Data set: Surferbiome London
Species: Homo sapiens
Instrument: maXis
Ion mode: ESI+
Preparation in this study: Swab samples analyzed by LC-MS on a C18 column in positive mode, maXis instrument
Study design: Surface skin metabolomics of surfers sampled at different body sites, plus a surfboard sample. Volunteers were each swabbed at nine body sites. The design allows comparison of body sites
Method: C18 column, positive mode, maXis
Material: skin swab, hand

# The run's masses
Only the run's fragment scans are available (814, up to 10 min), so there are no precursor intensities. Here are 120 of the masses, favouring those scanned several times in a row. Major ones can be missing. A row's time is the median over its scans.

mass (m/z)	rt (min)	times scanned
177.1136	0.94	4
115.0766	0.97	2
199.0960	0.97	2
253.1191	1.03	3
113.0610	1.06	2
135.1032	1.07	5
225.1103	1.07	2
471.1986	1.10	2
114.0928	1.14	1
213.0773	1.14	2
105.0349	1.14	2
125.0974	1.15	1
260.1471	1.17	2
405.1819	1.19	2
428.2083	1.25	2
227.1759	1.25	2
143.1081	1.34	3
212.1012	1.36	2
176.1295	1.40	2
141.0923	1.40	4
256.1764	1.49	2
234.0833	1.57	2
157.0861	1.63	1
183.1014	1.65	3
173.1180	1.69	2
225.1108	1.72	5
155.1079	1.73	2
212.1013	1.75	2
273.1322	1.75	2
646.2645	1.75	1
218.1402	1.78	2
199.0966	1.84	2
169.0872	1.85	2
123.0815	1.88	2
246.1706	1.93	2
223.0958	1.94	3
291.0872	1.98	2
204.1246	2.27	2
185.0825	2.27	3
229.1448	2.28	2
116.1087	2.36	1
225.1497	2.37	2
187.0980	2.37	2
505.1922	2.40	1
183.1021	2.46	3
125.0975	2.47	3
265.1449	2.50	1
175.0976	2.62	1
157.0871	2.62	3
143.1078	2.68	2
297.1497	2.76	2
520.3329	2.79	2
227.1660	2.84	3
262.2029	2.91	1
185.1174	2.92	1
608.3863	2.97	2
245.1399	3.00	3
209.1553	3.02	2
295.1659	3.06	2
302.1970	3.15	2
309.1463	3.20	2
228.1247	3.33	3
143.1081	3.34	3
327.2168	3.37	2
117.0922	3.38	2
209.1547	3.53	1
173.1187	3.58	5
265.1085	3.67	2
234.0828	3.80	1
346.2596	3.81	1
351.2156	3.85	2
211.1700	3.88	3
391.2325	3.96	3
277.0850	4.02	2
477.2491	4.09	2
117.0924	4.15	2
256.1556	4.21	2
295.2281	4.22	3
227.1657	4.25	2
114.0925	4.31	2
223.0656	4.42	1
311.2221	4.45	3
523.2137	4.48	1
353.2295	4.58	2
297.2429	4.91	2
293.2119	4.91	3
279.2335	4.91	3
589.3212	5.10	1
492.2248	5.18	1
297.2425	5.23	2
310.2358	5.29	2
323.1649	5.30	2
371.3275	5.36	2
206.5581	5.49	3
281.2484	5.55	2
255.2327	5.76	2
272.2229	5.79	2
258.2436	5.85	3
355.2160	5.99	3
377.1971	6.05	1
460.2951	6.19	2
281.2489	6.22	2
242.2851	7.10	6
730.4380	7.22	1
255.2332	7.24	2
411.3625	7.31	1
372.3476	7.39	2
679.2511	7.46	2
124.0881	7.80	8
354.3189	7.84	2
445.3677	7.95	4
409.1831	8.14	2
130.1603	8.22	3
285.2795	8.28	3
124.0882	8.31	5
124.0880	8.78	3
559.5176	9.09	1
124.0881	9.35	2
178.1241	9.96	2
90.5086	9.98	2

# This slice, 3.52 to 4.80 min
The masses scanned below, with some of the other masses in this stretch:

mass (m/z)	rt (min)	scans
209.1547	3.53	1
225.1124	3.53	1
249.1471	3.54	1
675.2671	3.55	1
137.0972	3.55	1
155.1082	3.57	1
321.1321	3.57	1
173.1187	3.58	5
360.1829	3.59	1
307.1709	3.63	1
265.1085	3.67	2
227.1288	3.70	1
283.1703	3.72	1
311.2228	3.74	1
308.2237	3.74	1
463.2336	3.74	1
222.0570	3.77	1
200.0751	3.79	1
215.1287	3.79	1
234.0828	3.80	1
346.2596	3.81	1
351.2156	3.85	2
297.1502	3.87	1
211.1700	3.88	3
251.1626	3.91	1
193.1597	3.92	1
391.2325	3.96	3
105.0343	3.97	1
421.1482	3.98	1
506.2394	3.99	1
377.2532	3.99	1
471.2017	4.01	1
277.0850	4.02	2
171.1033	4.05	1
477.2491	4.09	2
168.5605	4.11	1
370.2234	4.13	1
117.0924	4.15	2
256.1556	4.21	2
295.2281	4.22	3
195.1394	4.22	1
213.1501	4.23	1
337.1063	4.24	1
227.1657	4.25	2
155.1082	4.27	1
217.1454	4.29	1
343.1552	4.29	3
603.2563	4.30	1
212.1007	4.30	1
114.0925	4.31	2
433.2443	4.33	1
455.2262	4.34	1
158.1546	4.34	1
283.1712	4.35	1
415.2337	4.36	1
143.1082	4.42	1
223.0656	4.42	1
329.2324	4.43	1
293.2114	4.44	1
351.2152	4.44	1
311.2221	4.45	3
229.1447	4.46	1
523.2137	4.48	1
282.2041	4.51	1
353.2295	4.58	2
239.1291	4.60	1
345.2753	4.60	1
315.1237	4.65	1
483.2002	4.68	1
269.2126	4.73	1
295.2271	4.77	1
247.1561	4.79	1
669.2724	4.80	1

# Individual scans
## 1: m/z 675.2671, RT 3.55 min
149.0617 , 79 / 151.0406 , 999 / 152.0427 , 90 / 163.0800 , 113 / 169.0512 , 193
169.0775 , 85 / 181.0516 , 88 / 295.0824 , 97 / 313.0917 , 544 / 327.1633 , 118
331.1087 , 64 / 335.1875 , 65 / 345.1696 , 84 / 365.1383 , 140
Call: Tentative composition C34H43O14+. A better scan would help confirm this.

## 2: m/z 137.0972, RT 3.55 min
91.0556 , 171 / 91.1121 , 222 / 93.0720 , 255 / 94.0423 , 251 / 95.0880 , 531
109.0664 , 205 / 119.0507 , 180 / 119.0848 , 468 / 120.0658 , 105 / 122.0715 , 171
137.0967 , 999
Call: Tentative composition C9H13O+. A better scan would help confirm this.

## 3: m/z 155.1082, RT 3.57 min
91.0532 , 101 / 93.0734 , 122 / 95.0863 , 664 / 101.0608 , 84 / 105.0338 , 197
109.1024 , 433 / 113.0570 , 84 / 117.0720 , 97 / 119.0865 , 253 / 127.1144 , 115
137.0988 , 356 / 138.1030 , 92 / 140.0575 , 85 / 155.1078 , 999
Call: Losses from the precursor: 2 H2O to 119.0865, CH2O2 to 109.1024, C2H4O2 to 95.0863.

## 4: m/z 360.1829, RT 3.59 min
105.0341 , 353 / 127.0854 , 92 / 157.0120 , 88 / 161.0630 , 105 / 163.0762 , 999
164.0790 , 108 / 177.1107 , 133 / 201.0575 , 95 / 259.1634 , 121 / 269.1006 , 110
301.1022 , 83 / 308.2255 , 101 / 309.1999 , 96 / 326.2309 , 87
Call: Composition C20H26NO5+; not identified further. A better scan would help confirm this.

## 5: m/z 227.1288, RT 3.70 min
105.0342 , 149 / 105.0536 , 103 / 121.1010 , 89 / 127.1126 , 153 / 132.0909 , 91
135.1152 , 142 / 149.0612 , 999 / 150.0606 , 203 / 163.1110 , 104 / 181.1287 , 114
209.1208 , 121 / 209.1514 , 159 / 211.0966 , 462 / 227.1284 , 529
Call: Composition C12H19O4+; not identified further. A better scan would help confirm this.

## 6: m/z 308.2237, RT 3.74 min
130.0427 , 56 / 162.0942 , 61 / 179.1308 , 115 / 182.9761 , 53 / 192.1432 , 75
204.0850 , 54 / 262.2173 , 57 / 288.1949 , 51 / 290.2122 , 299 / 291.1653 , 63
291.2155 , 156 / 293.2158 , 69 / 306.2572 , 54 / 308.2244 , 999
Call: Losses from the precursor: H2O to 290.2122, CH2O2 to 262.2173.

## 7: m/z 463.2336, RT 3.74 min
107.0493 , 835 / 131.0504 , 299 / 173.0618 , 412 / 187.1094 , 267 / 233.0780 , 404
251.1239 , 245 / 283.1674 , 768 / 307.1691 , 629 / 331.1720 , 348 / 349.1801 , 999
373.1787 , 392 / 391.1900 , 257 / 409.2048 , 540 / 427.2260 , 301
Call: Tentative composition C25H35O8+. A better scan would help confirm this.

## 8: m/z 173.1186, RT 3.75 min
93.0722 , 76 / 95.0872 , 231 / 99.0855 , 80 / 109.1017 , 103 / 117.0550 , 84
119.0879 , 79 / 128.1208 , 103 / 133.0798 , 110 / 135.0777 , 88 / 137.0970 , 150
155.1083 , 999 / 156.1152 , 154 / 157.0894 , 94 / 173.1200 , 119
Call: Tentative composition C9H17O3+. A better scan would help confirm this.

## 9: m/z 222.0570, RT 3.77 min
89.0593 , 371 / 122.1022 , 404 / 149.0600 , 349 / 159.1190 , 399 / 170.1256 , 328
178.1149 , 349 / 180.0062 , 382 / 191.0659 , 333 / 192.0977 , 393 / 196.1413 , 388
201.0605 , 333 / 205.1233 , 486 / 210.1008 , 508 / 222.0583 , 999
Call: Unassigned.

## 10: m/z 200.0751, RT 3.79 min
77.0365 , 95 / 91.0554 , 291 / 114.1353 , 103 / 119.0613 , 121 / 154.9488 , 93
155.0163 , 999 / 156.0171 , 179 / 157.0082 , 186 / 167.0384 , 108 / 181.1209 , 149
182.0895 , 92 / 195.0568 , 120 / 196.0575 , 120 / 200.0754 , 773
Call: Losses from the precursor: C2H7N to 155.0163.

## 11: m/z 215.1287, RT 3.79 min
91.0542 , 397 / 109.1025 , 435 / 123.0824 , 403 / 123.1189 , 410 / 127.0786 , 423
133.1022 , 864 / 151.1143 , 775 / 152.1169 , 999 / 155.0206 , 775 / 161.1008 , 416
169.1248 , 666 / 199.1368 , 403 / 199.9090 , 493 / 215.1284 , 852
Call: Tentative composition C11H19O4+. A better scan would help confirm this. Much of the strong signal is not assigned to this ion.

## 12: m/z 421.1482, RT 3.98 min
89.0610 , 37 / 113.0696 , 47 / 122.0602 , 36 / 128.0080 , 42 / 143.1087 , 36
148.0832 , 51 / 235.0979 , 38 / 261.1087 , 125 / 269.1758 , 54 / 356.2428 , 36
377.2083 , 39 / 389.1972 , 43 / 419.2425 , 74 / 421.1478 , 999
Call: Low-mass fragments fit 122.0602 C7H8NO+.

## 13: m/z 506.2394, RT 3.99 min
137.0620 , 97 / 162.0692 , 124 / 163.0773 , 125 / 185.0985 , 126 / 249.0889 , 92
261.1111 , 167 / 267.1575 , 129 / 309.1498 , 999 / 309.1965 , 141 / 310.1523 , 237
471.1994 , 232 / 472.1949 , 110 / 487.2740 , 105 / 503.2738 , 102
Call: Losses from the precursor: H2O + NH3 to 471.1994.

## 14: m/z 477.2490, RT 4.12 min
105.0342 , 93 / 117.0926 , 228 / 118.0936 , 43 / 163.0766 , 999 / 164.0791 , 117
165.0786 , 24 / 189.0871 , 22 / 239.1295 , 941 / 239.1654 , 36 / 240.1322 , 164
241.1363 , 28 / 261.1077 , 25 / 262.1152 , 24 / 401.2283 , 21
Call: Tentative composition C26H37O8+. This ion alone may not settle the call.

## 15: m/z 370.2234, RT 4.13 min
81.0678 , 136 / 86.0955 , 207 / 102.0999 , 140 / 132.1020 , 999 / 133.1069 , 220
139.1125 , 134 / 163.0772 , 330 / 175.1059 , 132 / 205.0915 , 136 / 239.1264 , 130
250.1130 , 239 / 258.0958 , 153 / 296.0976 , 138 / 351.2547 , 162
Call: Tentative composition C19H32NO6+. Much of the strong signal is not assigned to this ion.

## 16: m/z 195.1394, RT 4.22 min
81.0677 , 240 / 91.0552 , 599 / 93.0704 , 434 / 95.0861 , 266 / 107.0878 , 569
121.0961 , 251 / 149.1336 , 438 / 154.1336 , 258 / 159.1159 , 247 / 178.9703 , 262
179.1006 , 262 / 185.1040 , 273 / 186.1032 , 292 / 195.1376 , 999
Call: Composition C12H19O2+; not identified further. A better scan would help confirm this.

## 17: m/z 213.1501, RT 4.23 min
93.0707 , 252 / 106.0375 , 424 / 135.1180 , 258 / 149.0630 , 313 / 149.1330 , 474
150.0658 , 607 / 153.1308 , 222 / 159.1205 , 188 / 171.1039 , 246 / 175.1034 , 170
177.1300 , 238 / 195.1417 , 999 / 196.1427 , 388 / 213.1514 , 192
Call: Composition C12H21O3+; not identified further. A better scan would help confirm this. Much of the strong signal is not assigned to this ion.

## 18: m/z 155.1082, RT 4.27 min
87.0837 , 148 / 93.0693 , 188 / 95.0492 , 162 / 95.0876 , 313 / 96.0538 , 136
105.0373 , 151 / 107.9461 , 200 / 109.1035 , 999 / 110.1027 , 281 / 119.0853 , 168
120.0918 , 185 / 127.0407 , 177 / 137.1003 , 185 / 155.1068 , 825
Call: Losses from the precursor: 2 H2O to 119.0853, C2H4O2 to 95.0876. Low-mass fragments fit 95.0492 C6H7O+.

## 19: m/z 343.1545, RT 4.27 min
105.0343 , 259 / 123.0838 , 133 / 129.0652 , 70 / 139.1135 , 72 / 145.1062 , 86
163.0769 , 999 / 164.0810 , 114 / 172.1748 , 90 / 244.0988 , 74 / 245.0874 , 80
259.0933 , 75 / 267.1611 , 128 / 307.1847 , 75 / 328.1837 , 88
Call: Composition C20H23O5+; not identified further.

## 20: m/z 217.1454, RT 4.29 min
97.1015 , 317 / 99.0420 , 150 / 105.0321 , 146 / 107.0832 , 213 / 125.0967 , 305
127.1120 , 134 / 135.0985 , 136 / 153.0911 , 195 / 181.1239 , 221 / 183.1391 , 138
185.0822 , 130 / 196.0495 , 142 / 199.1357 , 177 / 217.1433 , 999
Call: Losses from the precursor: 2 H2O to 181.1239. Low-mass fragments fit 127.1120 C8H15O+, 97.1015 C7H13+.

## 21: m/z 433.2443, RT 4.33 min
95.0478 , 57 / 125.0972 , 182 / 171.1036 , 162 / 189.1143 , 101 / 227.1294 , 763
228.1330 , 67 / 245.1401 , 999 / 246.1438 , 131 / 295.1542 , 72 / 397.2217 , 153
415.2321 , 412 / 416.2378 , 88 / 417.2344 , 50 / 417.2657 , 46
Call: Tentative composition C21H37O9+. This ion alone may not settle the call.

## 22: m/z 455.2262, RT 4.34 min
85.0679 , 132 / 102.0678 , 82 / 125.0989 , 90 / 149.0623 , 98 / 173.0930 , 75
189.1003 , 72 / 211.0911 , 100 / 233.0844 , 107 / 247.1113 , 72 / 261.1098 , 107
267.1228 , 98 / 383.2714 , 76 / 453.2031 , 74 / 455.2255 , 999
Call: Tentative composition C21H36NaO9+. This ion alone may not settle the call.

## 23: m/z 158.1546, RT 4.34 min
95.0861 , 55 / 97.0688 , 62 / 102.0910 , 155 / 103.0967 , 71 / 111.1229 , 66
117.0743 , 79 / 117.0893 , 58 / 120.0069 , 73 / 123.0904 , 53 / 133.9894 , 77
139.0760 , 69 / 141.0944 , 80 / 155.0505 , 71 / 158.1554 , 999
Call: Losses from the precursor: C4H8 to 102.0910.

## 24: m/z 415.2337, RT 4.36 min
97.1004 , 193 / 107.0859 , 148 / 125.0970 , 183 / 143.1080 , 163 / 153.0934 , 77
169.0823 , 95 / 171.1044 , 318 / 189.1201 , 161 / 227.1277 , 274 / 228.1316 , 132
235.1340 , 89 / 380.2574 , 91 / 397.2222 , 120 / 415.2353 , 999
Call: Losses from the precursor: H2O to 397.2222. Low-mass fragments fit 107.0859 C8H11+, 97.1004 C7H13+.

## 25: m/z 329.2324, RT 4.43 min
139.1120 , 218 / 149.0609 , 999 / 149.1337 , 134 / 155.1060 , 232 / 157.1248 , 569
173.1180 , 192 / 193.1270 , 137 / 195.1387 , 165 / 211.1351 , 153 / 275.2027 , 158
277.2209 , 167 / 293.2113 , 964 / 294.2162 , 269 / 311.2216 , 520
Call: Composition C18H33O5+; not identified further. A better scan would help confirm this.

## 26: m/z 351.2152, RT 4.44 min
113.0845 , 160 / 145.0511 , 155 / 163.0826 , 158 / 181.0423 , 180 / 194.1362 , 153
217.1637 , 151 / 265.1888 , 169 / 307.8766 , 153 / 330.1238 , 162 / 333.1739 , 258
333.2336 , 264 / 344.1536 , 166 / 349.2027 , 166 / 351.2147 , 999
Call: Tentative composition C20H31O5+. A better scan would help confirm this. Much of the strong signal is not assigned to this ion.

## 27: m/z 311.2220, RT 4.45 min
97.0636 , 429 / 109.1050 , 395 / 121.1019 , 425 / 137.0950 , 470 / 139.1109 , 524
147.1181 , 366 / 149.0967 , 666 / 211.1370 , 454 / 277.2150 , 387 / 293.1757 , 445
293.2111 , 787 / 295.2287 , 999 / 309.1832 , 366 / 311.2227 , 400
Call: Tentative composition C18H31O4+.

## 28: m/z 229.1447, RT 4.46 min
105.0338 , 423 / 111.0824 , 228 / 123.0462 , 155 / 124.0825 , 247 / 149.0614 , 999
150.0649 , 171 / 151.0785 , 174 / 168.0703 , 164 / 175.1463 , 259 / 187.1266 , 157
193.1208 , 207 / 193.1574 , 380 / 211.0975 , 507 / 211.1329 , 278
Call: Tentative composition C12H21O4+. This ion alone may not settle the call. Much of the strong signal is not assigned to this ion.

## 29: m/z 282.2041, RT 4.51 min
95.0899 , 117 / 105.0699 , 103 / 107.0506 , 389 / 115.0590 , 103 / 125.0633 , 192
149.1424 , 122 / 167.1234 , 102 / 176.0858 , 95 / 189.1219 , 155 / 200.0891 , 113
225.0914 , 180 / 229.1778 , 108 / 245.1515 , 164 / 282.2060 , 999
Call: No annotation.

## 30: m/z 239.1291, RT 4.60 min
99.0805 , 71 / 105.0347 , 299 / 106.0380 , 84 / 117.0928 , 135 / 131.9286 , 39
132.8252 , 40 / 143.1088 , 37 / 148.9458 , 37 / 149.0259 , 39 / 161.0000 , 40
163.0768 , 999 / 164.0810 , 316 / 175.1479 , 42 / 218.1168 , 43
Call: Composition C13H19O4+; not identified further. A better scan would help confirm this.

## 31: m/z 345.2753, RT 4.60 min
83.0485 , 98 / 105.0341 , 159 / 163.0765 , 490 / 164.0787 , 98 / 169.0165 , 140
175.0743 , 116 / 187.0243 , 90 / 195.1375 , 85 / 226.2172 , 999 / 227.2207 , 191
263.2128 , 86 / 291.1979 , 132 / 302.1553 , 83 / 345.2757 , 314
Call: Tentative composition C18H37N2O4+.

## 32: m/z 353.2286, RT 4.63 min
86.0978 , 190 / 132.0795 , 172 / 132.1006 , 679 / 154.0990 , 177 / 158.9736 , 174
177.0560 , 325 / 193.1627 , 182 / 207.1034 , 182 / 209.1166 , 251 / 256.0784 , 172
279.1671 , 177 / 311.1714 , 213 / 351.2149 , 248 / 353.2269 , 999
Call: Low-mass fragments fit 132.0795 C9H10N+.

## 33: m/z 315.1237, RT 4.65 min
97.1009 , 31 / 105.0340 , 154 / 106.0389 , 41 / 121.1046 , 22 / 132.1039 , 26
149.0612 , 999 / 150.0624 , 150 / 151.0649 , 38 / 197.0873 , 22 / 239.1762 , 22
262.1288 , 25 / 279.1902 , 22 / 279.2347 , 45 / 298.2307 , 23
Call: Tentative composition C18H19O5+. A better scan would help confirm this. Much of the strong signal is not assigned to this ion.

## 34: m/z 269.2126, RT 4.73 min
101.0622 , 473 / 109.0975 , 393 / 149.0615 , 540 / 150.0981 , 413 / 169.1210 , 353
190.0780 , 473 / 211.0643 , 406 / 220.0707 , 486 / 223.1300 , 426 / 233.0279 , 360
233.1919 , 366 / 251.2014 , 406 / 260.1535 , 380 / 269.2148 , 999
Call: Composition C16H29O3+; not identified further. A better scan would help confirm this. Much of the strong signal is not assigned to this ion.

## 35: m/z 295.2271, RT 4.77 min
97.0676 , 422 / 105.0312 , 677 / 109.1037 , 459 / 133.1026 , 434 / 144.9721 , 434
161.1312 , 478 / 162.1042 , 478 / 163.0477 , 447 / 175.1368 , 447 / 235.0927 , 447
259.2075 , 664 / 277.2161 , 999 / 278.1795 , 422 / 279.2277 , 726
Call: Composition C18H31O3+; not identified further. Much of the strong signal is not assigned to this ion.

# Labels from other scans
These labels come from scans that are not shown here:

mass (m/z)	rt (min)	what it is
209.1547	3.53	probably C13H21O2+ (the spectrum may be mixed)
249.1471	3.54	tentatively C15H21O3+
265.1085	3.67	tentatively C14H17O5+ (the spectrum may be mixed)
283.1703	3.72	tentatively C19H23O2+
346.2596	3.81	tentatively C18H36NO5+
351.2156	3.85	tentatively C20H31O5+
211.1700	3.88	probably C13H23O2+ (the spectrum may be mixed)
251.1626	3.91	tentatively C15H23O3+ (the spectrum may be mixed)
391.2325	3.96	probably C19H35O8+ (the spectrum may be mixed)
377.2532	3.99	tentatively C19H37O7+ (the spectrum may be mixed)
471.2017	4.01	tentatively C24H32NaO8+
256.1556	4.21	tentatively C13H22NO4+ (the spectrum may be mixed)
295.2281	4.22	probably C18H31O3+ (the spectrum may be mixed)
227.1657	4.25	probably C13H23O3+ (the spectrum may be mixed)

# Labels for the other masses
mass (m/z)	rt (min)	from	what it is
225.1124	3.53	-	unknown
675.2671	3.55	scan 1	tentatively C34H43O14+
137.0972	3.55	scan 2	tentatively C9H13O+
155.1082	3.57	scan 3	unknown
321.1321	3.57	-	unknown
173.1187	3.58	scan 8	tentatively C9H17O3+
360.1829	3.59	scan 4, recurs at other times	probably C20H26NO5+ (perhaps background, or a peak's tail)
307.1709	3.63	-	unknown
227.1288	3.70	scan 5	probably C12H19O4+
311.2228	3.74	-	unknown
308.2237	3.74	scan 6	unknown
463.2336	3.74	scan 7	tentatively C25H35O8+
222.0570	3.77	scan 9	unknown
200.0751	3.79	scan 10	unknown
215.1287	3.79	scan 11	tentatively C11H19O4+ (the spectrum may be mixed)
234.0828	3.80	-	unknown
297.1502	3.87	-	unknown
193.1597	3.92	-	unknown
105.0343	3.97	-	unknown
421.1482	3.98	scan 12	unknown
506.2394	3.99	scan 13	unknown
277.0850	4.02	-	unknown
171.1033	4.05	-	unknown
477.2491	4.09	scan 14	tentatively C26H37O8+
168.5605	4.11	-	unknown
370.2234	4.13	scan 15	tentatively C19H32NO6+ (the spectrum may be mixed)
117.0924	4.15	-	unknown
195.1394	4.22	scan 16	probably C12H19O2+
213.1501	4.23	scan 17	probably C12H21O3+ (the spectrum may be mixed)
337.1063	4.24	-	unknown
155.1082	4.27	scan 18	unknown
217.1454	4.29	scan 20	unknown
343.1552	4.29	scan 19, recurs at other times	probably C20H23O5+ (perhaps background, or a peak's tail)
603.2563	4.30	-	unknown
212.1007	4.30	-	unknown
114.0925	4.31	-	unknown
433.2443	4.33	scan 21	tentatively C21H37O9+
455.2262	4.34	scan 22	tentatively C21H36NaO9+
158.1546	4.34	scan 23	unknown
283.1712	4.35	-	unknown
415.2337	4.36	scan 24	unknown
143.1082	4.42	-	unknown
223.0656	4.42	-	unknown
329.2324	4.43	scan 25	probably C18H33O5+
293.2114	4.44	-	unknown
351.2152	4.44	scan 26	tentatively C20H31O5+ (the spectrum may be mixed)
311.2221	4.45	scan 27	tentatively C18H31O4+
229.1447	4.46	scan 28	tentatively C12H21O4+ (the spectrum may be mixed)
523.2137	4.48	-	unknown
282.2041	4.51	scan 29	unknown
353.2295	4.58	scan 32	unknown
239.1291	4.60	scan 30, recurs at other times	probably C13H19O4+ (perhaps background, or a peak's tail)
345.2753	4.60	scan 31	tentatively C18H37N2O4+
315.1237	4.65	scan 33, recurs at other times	tentatively C18H19O5+ (the spectrum may be mixed) (perhaps background, or a peak's tail)
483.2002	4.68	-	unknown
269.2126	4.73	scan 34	probably C16H29O3+ (the spectrum may be mixed)
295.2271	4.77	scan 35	probably C18H31O3+ (the spectrum may be mixed)
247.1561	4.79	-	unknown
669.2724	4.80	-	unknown